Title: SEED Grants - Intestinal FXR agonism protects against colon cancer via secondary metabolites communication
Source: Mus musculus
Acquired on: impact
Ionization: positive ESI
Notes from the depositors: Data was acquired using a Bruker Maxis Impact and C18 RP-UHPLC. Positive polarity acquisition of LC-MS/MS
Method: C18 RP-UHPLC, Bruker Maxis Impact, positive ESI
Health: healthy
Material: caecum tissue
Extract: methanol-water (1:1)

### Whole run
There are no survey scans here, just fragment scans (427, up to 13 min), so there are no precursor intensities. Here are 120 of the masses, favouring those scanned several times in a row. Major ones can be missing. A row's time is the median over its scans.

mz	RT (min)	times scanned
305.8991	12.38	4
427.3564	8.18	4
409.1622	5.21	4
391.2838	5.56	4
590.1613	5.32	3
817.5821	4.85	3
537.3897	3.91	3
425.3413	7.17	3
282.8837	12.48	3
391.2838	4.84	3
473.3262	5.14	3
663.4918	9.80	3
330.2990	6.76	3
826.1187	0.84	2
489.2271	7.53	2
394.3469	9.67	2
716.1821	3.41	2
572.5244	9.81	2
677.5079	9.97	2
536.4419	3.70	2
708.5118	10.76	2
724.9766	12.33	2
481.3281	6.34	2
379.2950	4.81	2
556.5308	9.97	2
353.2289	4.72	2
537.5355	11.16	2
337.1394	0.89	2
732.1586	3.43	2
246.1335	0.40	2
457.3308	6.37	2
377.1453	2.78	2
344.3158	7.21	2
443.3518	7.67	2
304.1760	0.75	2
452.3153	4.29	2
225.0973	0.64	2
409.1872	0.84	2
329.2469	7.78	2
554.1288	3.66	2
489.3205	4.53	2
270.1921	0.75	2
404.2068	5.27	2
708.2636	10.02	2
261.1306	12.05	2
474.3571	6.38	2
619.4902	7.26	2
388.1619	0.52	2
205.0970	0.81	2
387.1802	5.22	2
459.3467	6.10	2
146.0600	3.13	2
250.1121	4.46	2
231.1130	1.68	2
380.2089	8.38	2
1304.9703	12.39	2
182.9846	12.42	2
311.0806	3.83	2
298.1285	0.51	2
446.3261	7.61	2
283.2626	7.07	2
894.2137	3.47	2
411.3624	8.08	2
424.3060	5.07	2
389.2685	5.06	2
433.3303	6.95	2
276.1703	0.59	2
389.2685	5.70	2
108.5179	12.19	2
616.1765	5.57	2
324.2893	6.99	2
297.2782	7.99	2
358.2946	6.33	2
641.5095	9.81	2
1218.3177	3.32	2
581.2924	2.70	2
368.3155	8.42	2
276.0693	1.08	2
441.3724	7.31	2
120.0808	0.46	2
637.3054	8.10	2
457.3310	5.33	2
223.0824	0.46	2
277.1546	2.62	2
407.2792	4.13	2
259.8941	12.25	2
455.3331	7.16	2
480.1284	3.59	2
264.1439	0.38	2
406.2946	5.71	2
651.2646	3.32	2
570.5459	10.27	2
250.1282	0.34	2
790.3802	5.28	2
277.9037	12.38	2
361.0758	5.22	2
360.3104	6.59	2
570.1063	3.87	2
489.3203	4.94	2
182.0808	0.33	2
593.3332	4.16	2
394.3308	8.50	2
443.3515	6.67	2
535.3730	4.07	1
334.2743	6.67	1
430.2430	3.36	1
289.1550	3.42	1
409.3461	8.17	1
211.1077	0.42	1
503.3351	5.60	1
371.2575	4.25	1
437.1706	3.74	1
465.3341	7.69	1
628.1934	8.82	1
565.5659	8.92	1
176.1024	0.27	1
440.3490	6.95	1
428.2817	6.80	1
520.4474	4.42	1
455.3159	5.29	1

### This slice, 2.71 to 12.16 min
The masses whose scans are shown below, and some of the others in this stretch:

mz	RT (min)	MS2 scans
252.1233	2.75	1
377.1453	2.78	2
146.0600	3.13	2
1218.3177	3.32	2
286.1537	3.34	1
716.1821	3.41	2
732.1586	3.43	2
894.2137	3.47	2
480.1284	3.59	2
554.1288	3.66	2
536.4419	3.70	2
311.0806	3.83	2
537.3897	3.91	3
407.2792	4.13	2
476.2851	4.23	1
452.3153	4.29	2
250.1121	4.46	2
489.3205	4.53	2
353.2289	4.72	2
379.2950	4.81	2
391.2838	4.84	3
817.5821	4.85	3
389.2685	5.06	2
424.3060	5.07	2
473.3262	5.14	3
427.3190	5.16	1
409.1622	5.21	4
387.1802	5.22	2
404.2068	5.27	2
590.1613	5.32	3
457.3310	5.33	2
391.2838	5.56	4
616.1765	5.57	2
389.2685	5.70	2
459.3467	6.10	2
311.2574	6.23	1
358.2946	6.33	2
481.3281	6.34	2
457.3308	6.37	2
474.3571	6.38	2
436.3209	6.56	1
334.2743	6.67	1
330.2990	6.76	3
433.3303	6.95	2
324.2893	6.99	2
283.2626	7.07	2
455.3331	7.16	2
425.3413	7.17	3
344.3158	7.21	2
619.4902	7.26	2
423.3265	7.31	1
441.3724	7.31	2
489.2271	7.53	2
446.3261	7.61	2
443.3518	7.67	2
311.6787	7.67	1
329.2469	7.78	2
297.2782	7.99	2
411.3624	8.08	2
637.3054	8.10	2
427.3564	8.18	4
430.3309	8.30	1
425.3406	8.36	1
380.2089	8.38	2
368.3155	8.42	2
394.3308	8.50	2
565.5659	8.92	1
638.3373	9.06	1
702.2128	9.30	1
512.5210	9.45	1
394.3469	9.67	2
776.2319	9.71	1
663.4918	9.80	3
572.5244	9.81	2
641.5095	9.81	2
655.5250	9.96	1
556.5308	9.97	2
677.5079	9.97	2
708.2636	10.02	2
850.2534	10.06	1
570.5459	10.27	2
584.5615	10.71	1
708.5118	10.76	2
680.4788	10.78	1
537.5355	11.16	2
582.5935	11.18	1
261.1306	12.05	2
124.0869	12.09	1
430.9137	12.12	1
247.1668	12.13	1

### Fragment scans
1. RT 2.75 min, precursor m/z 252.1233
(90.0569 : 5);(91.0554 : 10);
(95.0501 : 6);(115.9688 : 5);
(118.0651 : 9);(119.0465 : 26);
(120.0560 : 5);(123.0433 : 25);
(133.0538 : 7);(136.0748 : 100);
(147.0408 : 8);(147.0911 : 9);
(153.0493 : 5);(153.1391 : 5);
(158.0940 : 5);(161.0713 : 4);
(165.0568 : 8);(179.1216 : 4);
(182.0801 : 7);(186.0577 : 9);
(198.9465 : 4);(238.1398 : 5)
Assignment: C13H18NO4+; most likely C13H17NO4 as [M+H]+. No structure assigned. A better scan would help confirm this. Estimated probability 0.71.
Annotated peaks: 182.0801 C9H12NO3+ (loss of C4H6O) | 136.0748 C8H10NO+ (loss of C5H8O3) | 123.0433 C7H7O2+ (loss of C6H11NO2) | 118.0651 C8H8N+ (loss of C5H10O4)
Candidates for C13H17NO4 [M+H]+, with the chance of each: Tyr-C4:0, CCCC(=O)NC(Cc1ccc(O)cc1)C(=O)O (0.14) | CCOC(=O)C(Cc1ccc(O)cc1)NC(C)=O (0.12) | CC(C)C(=O)NC(Cc1ccc(O)cc1)C(=O)O (0.09) | methyl 3-(4-hydroxyphenyl)-2-(propanoylamino)propanoate, CCC(=O)NC(Cc1ccc(O)cc1)C(=O)OC (0.05) | none of these (0.60)

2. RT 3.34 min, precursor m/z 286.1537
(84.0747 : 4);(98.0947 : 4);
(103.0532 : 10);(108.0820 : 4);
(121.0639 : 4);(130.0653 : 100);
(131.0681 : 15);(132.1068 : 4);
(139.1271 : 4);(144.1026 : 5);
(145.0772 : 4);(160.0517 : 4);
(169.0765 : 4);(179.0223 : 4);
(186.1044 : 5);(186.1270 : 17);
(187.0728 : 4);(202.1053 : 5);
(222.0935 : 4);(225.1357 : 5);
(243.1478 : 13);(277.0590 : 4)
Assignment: Tentative composition C16H20N3O2+. A better scan would help confirm this. Estimated probability 0.73.
Annotated peaks: 186.1270 C13H16N+ (loss of C3H4N2O2) | 144.1026 C7H14NO2+ (loss of C9H6N2) | 130.0653 C9H8N+ (loss of C7H12N2O2) | 103.0532 C8H7+ (loss of C8H13N3O2)

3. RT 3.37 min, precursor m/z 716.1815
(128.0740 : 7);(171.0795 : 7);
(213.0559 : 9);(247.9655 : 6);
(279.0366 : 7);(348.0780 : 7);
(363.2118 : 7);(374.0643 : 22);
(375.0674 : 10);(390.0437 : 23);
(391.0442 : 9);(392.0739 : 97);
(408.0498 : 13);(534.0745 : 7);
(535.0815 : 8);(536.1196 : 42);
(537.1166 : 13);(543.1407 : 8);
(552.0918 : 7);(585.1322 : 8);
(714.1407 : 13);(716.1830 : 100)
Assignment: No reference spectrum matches. No confident formula. Mass differences fit C6H12O6 to 536.1196.

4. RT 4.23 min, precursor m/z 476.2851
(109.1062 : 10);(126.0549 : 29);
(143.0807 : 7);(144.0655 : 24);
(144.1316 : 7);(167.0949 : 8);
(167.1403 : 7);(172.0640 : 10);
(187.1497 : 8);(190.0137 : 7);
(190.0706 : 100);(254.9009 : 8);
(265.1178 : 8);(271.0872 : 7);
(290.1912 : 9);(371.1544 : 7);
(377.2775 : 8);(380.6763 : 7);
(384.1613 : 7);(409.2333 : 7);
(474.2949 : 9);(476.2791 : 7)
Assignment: Tentative composition C23H42NO9+. Estimated probability 0.52.
Annotated peaks: 190.0706 C7H12NO5+ | 144.0655 C6H10NO3+ | 126.0549 C6H8NO2+

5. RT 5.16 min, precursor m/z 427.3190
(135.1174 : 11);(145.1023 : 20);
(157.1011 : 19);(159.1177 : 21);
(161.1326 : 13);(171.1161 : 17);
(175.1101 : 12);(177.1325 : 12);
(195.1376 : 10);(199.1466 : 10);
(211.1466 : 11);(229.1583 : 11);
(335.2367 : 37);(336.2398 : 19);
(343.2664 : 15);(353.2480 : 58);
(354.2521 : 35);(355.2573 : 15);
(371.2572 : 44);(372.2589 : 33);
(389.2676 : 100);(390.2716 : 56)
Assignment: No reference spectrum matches. No confident formula. Mass differences fit C4H8 to 371.2572. By mass alone: 161.1326 C12H17+, 157.1011 C12H13+.

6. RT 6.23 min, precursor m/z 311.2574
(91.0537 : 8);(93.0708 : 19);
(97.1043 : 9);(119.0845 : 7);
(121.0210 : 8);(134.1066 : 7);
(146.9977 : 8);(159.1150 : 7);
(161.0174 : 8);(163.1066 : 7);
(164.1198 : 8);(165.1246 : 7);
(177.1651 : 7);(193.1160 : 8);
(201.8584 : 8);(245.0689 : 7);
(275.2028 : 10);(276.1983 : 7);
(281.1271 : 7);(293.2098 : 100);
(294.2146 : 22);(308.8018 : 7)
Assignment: Tentative composition C19H35O3+. A better scan would help confirm this. Some main peaks are unassigned, so the spectrum may be mixed.

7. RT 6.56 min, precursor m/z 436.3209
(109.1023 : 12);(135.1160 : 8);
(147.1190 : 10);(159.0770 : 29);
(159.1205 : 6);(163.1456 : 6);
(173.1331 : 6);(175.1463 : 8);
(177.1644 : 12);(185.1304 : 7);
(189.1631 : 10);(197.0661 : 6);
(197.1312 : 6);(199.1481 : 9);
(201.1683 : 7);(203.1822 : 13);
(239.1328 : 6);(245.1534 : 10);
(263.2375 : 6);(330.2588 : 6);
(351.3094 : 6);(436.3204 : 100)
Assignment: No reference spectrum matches. No confident formula.

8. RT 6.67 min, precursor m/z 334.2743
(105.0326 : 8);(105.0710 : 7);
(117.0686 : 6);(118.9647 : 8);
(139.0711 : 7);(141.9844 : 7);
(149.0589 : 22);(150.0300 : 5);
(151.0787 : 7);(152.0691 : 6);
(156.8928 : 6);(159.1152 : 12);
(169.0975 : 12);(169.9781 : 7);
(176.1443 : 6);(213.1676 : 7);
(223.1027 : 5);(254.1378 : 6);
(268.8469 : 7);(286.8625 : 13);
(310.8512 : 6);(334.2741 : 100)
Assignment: Tentative composition C21H36NO2+. A better scan would help confirm this.

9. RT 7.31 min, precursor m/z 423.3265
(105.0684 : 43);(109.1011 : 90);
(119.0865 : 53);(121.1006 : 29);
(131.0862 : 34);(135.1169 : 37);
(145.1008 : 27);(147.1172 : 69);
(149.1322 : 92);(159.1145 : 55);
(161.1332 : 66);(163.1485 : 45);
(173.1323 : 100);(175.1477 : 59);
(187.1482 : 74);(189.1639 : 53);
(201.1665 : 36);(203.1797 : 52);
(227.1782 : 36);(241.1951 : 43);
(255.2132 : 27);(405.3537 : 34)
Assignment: Tentative composition C29H43O2+. A better scan would help confirm this. Estimated probability 0.78.
Annotated peaks: 241.1951 C18H25+ (loss of C11H18O2) | 203.1797 C15H23+ | 189.1639 C14H21+ | 187.1482 C14H19+ | 175.1477 C13H19+ | 173.1323 C13H17+ | 163.1485 C12H19+ | 161.1332 C12H17+ | 149.1322 C11H17+ | 147.1172 C11H15+ | 145.1008 C11H13+ | 135.1169 C10H15+ | 131.0862 C10H11+ | 121.1006 C9H13+ | 109.1011 C8H13+

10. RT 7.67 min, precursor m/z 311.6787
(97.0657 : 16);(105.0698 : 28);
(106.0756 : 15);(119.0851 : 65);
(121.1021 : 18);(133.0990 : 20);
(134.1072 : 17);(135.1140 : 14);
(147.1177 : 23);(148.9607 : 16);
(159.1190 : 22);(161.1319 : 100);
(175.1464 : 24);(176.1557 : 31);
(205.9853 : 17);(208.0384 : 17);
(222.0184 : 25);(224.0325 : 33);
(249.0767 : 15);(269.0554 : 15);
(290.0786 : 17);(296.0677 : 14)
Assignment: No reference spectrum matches. No confident formula. By mass alone: 105.0698 C8H9+.

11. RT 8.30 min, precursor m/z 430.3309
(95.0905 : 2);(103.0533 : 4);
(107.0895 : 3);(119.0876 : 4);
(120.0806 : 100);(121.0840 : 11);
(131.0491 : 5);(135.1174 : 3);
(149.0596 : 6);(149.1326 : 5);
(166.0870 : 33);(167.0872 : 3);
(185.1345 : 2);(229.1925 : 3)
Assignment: The ion is C27H44NO3+. A better scan would help confirm this. Estimated probability 0.96.
Annotated peaks: 166.0870 C9H12NO2+ | 149.1326 C11H17+ | 149.0596 C9H9O2+ | 131.0491 C9H7O+ | 120.0806 C8H10N+

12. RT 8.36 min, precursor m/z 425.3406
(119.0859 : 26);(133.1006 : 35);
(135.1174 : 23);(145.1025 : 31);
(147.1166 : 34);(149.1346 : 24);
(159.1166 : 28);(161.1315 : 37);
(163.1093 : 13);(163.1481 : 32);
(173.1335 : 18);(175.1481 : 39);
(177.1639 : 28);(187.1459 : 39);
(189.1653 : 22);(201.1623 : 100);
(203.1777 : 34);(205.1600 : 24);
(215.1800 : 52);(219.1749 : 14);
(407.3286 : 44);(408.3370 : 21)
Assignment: The ion is C29H45O2+. Estimated probability 1.00.
Annotated peaks: 219.1749 C15H23O+ | 215.1800 C16H23+ | 177.1639 C13H21+ | 175.1481 C13H19+ | 163.1481 C12H19+ | 161.1315 C12H17+ | 159.1166 C12H15+ | 147.1166 C11H15+ | 135.1174 C10H15+ | 133.1006 C10H13+ | 119.0859 C9H11+

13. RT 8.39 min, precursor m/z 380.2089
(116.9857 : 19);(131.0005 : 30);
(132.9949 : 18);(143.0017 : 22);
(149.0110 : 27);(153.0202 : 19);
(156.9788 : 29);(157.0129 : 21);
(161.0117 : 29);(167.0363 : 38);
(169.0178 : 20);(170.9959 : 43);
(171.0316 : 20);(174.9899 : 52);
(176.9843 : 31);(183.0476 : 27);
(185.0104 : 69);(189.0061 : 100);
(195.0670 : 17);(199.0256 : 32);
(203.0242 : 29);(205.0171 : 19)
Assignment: Likely metal adduct ion. Estimated probability 0.60.

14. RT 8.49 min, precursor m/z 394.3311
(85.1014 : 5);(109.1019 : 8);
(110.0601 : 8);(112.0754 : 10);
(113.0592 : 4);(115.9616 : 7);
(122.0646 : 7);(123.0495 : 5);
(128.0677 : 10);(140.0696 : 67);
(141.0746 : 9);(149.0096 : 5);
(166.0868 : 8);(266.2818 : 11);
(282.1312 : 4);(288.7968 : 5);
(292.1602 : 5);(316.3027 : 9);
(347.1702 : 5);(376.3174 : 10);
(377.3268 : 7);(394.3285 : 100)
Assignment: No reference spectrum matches. No confident formula. By mass alone: 113.0592 C6H9O2+, 112.0754 C6H10NO+, 110.0601 C6H8NO+, 85.1014 C6H13+.

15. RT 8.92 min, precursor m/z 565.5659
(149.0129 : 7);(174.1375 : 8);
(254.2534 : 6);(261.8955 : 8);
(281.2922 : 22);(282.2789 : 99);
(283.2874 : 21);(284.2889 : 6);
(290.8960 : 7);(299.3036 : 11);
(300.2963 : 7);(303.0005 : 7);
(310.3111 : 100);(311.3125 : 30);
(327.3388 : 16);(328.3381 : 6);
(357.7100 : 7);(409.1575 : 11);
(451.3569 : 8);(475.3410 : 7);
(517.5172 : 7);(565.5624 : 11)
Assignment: Tentatively N-[2-(hexadecanoylamino)ethyl]octadecanamide, CCCCCCCCCCCCCCCCCC(=O)NCCNC(=O)CCCCCCCCCCCCCCC or a related isomer (C36H72N2O2, [M+H]+). A better scan would help confirm this. Estimated probability 0.69.
Annotated peaks: 565.5624 C36H73N2O2+ (precursor) | 310.3111 C20H40NO+ | 282.2789 C18H36NO+

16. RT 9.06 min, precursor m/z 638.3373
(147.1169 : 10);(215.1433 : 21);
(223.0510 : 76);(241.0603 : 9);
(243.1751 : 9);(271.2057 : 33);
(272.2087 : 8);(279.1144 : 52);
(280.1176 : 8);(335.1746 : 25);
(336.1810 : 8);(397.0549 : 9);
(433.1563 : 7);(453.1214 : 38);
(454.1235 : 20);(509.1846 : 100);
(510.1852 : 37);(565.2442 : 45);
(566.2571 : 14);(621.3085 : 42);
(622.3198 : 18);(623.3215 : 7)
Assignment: Tentatively CC(C)(C)c1ccc(OP2OCC3(CO2)COP(=O)(Oc2ccc(C(C)(C)C)cc2C(C)(C)C)OC3)c(C(C)(C)C)c1 (C33H50O7P2, [M+NH4]+). Estimated probability 0.53.
Annotated peaks: 621.3085 C33H51O7P2+ (loss of NH3) | 509.1846 C25H35O7P2+ (loss of C8H19N) | 453.1214 C21H27O7P2+ (loss of C12H27N) | 335.1746 C12H33O6P2+ | 279.1144 C15H20O3P+ | 271.2057 C19H27O+ | 243.1751 C17H23O+ | 223.0510 C11H12O3P+ | 215.1433 C15H19O+ | 147.1169 C11H15+
Candidates for C33H50O7P2 [M+NH4]+, with the chance of each: CC(C)(C)c1ccc(OP2OCC3(CO2)COP(=O)(Oc2ccc(C(C)(C)C)cc2C(C)(C)C)OC3)c(C(C)(C)C)c1 (0.53) | none of these (0.47)

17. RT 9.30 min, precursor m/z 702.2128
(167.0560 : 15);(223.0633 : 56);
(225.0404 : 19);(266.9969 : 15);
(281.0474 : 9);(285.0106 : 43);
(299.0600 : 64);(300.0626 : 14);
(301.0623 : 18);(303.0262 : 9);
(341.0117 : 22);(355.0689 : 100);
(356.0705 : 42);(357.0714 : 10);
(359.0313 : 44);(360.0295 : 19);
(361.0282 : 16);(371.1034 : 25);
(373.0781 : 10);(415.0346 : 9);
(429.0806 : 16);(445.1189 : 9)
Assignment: Likely siloxane background ion. Estimated probability 0.95.

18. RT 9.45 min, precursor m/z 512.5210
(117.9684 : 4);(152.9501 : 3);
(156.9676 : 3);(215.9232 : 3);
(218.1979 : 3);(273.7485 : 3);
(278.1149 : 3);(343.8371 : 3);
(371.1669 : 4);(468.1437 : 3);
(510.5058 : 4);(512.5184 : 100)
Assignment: Likely inorganic or metal-containing ion. Estimated probability 0.65.

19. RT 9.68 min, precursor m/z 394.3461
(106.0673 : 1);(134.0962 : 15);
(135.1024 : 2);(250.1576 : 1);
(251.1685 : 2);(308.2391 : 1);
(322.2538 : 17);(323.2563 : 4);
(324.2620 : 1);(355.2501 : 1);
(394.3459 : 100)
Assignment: The ion is C28H44N+. A better scan would help confirm this.

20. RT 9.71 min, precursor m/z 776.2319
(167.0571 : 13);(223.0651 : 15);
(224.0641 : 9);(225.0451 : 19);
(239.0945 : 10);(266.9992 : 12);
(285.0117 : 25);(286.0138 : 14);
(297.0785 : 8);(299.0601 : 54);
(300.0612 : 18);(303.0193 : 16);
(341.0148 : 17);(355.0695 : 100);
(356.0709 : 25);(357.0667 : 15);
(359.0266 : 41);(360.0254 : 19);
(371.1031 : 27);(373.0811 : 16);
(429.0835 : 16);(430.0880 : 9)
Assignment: Likely siloxane background ion. Estimated probability 0.95.

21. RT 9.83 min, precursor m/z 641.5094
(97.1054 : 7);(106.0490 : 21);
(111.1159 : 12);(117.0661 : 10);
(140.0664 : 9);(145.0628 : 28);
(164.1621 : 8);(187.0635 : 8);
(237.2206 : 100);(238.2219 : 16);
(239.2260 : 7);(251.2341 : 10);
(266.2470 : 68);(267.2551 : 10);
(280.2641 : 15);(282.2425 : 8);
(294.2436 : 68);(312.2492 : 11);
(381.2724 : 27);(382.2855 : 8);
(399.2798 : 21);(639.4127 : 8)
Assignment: C36H69N2O7+; most likely C36H68N2O7 as [M+H]+. No structure assigned. Estimated probability 0.94. Class: Carboxylic acids and derivatives.
Annotated peaks: 282.2425 C17H32NO2+ | 280.2641 C18H34NO+ | 266.2470 C17H32NO+ | 237.2206 C16H29O+ | 117.0661 C4H9N2O2+ | 111.1159 C8H15+ | 106.0490 C3H8NO3+
Candidates for C36H68N2O7 [M+H]+, with the chance of each: Topostin D (D640), CCCCCCCCCCCCCC(CC(=O)NCC(=O)NC(CO)C(=O)O)OC(=O)CCCCCCCCCCCC(C)C (0.21) | CC(C)CCCCCCCCCCCC(=O)OC(CCCCCCCCCCC(C)C)CC(=O)NCC(=O)NC(CO)C(=O)O (0.20) | NAGlySer 15:0/16:0, CCCCCCCCCCCCCCC(=O)OC(CCCCCCCC)CCCCCCC(=O)NCC(=O)NC(CO)C(=O)O (0.13) | none of these (0.46)

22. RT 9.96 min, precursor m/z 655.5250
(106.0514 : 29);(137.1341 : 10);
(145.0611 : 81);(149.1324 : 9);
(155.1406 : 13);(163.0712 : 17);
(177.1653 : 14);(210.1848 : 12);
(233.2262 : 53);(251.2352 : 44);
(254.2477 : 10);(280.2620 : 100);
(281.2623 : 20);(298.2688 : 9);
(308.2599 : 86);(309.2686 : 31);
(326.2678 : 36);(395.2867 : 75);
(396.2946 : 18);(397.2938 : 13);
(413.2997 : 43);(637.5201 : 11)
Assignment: C37H71N2O7+; most likely C37H70N2O7 as [M+H]+. No structure assigned.

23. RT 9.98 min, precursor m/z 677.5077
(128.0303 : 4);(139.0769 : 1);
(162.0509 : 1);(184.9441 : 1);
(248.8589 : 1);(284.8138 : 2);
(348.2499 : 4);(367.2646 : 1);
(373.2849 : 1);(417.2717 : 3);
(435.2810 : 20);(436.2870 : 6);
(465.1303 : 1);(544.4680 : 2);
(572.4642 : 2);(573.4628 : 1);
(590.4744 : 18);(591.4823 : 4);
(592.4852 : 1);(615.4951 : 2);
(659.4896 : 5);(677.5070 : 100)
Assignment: Comes out with scan 22, and together they fit one molecule, C37H70N2O7, as [M+H]+ there and [M+Na]+ here. So this ion is probably C37H70N2NaO7+.

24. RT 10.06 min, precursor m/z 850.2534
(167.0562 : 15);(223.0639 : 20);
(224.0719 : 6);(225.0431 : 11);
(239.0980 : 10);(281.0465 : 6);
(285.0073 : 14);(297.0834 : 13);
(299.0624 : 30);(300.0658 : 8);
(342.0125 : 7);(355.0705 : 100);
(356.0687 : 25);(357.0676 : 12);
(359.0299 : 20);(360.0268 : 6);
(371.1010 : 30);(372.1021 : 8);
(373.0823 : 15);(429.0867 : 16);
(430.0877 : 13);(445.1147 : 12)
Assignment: Likely siloxane background ion. Estimated probability 0.95.

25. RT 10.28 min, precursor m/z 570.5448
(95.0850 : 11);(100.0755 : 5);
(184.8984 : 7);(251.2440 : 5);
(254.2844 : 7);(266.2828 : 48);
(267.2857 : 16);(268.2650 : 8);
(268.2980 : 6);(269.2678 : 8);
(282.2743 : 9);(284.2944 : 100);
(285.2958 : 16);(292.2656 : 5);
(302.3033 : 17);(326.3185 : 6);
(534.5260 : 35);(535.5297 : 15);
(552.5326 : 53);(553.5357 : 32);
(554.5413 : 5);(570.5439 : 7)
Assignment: [M+H]+ of Cer 35:0;O3, C35H71NO4.

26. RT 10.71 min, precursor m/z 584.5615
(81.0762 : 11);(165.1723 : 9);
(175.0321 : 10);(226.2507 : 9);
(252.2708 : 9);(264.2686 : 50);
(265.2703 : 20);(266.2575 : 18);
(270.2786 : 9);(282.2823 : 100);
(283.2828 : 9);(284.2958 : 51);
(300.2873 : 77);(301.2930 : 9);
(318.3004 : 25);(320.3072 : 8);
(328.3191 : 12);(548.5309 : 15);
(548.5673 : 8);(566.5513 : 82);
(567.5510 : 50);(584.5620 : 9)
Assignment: The ion is C36H74NO4+. A better scan would help confirm this.

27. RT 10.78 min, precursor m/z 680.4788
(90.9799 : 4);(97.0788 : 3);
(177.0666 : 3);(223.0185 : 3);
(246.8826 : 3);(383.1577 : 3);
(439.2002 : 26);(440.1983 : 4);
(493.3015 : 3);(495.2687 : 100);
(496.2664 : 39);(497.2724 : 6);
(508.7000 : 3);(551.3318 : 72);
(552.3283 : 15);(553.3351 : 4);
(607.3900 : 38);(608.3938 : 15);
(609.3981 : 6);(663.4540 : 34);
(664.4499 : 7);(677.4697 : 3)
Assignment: Tentative composition C42H67NO4P+. A better scan would help confirm this.

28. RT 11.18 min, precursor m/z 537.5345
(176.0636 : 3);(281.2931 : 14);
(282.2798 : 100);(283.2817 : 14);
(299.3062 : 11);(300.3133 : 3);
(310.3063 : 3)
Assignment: C34H69N2O2+; most likely C34H68N2O2 as [M+H]+. No structure assigned. A better scan would help confirm this. Estimated probability 0.93.
Annotated peaks: 299.3062 C18H39N2O+ | 282.2798 C18H36NO+
Candidates for C34H68N2O2 [M+H]+, with the chance of each: N-[2-(hexadecanoylamino)ethyl]hexadecanamide, CCCCCCCCCCCCCCCC(=O)NCCNC(=O)CCCCCCCCCCCCCCC (0.45) | none of these (0.55)

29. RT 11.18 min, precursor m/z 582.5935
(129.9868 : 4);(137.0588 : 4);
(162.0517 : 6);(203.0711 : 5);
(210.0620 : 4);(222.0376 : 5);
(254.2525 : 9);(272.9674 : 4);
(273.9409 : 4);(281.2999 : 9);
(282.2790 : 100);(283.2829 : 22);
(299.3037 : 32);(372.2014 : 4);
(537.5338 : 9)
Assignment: Tentatively N-[2-(hexadecanoylamino)ethyl]octadecanamide, CCCCCCCCCCCCCCCCCC(=O)NCCNC(=O)CCCCCCCCCCCCCCC or a related isomer (C36H72N2O2, [M+NH4]+). A better scan would help confirm this. Estimated probability 0.59.
Annotated peaks: 537.5338 C34H69N2O2+ (loss of C2H7N) | 282.2790 C18H36NO+

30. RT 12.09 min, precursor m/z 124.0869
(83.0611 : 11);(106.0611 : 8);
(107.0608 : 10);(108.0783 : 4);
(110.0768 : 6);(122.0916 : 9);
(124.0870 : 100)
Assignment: The ion is C6H10N3+.

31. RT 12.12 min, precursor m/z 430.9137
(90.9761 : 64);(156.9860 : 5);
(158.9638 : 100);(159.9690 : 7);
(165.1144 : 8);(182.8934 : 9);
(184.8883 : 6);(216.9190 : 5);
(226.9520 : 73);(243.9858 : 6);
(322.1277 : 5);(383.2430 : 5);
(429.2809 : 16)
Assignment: Likely salt cluster ion. Estimated probability 0.84.

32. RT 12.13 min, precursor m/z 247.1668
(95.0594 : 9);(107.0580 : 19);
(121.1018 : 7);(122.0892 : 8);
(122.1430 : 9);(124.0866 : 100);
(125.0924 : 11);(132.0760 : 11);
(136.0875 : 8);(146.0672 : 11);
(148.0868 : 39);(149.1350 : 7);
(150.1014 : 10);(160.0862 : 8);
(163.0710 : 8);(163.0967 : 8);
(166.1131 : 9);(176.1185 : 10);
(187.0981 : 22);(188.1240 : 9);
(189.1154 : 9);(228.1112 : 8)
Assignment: The ion is C12H19N6+. A better scan would help confirm this. Estimated probability 0.97.
Annotated peaks: 187.0981 C10H11N4+ (loss of C2H8N2) | 176.1185 C10H14N3+ (loss of C2H5N3) | 160.0862 C9H10N3+ (loss of C3H9N3) | 148.0868 C8H10N3+ (loss of C4H9N3) | 136.0875 C7H10N3+ (loss of C5H9N3) | 124.0866 C6H10N3+ (loss of C6H9N3) | 95.0594 C5H7N2+ (loss of C7H12N4)

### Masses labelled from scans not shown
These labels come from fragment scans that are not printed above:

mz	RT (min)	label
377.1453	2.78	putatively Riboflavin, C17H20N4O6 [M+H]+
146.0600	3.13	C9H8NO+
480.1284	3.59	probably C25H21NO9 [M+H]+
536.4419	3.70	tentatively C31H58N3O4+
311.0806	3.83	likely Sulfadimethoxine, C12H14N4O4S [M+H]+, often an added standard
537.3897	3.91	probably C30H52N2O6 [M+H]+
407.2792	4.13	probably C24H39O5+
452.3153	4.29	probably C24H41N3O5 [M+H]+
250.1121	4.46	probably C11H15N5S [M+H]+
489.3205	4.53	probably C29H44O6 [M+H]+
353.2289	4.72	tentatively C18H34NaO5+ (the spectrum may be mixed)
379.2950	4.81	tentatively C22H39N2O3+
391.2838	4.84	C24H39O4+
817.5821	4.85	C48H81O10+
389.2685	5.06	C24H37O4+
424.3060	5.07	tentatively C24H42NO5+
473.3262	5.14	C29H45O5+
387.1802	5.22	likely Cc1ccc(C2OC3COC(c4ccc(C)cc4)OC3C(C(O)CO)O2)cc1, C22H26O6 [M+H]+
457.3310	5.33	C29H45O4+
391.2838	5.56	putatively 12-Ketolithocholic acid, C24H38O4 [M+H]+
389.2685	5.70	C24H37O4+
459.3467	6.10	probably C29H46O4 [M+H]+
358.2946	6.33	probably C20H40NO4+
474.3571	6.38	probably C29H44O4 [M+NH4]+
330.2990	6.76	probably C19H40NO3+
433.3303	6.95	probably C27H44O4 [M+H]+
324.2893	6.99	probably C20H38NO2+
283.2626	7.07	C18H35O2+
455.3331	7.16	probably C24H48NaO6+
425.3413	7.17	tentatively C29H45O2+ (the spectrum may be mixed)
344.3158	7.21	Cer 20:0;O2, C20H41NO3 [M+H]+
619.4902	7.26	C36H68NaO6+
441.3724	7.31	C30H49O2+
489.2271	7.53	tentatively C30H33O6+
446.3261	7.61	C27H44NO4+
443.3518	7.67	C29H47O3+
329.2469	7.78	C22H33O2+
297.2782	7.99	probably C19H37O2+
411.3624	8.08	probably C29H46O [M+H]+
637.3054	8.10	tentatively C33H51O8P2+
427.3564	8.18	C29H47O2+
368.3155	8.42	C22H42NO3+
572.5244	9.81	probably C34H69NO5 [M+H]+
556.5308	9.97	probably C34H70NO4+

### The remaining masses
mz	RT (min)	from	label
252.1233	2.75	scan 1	probably C13H17NO4 [M+H]+
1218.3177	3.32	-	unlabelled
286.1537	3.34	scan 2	tentatively C16H20N3O2+
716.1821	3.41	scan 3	unlabelled
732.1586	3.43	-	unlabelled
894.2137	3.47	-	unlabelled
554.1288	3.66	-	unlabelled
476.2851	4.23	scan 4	tentatively C23H42NO9+
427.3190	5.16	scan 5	unlabelled
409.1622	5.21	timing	probably [M+Na]+ of the molecule that gives 387.1802 (C22H26O6)
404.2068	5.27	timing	probably [M+NH4]+ of the molecule that gives 387.1802 (C22H26O6)
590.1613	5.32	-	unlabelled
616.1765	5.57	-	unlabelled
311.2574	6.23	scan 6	tentatively C19H35O3+ (the spectrum may be mixed)
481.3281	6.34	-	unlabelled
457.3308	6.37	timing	probably [M+H]+ of the molecule that gives 474.3571 (C29H44O4)
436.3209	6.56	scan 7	unlabelled
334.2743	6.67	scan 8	tentatively C21H36NO2+
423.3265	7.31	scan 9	tentatively C29H43O2+
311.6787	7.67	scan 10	unlabelled
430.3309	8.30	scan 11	probably C27H44NO3+
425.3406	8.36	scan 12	C29H45O2+
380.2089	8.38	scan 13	probably a metal adduct ion
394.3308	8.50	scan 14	unlabelled
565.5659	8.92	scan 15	tentatively N-[2-(hexadecanoylamino)ethyl]octadecanamide or an isomer, C36H72N2O2 [M+H]+, usually a lab contaminant
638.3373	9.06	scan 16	tentatively CC(C)(C)c1ccc(OP2OCC3(CO2)COP(=O)(Oc2ccc(C(C)(C)C)cc2C(C)(C)C)OC3)c(C(C)(C)C)c1, C33H50O7P2 [M+NH4]+, usually a lab contaminant
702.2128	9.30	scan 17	probably a siloxane background ion
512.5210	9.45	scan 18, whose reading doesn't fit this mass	unlabelled
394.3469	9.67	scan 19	probably C28H44N+
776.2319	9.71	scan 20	probably a siloxane background ion
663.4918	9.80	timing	probably [M+Na]+ of the molecule that gives 641.5095 (C36H68N2O7)
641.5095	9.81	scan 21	probably C36H68N2O7 [M+H]+
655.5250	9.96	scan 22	probably C37H70N2O7 [M+H]+
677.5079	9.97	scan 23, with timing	probably [M+Na]+ of the molecule that gives 655.5250 (C37H70N2O7)
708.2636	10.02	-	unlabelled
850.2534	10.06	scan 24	probably a siloxane background ion
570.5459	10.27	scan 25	likely Cer 35:0;O3, C35H71NO4 [M+H]+
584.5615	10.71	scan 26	probably C36H74NO4+
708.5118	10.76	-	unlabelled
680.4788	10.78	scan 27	tentatively C42H67NO4P+
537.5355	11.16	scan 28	probably C34H68N2O2 [M+H]+
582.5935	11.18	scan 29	tentatively N-[2-(hexadecanoylamino)ethyl]octadecanamide or an isomer, C36H72N2O2 [M+NH4]+, usually a lab contaminant
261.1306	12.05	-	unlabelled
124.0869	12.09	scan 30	probably C6H10N3+
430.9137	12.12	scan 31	probably a salt cluster ion
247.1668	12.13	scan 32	probably C12H19N6+

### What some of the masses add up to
- At 5.22 min, 3 masses probably come from one molecule, likely Cc1ccc(C2OC3COC(c4ccc(C)cc4)OC3C(C(O)CO)O2)cc1 (C22H26O6): 387.1802 [M+H]+, 409.1622 [M+Na]+ and 404.2068 [M+NH4]+.
- At 6.38 min, 2 masses probably come from one molecule, C29H44O4: 474.3571 [M+NH4]+ and 457.3308 [M+H]+.
- At 9.81 min, 2 masses probably come from one molecule, C36H68N2O7: 641.5095 [M+H]+ and 663.4918 [M+Na]+.
- At 9.96 min, 2 masses probably come from one molecule, C37H70N2O7: 655.5250 [M+H]+ and 677.5079 [M+Na]+.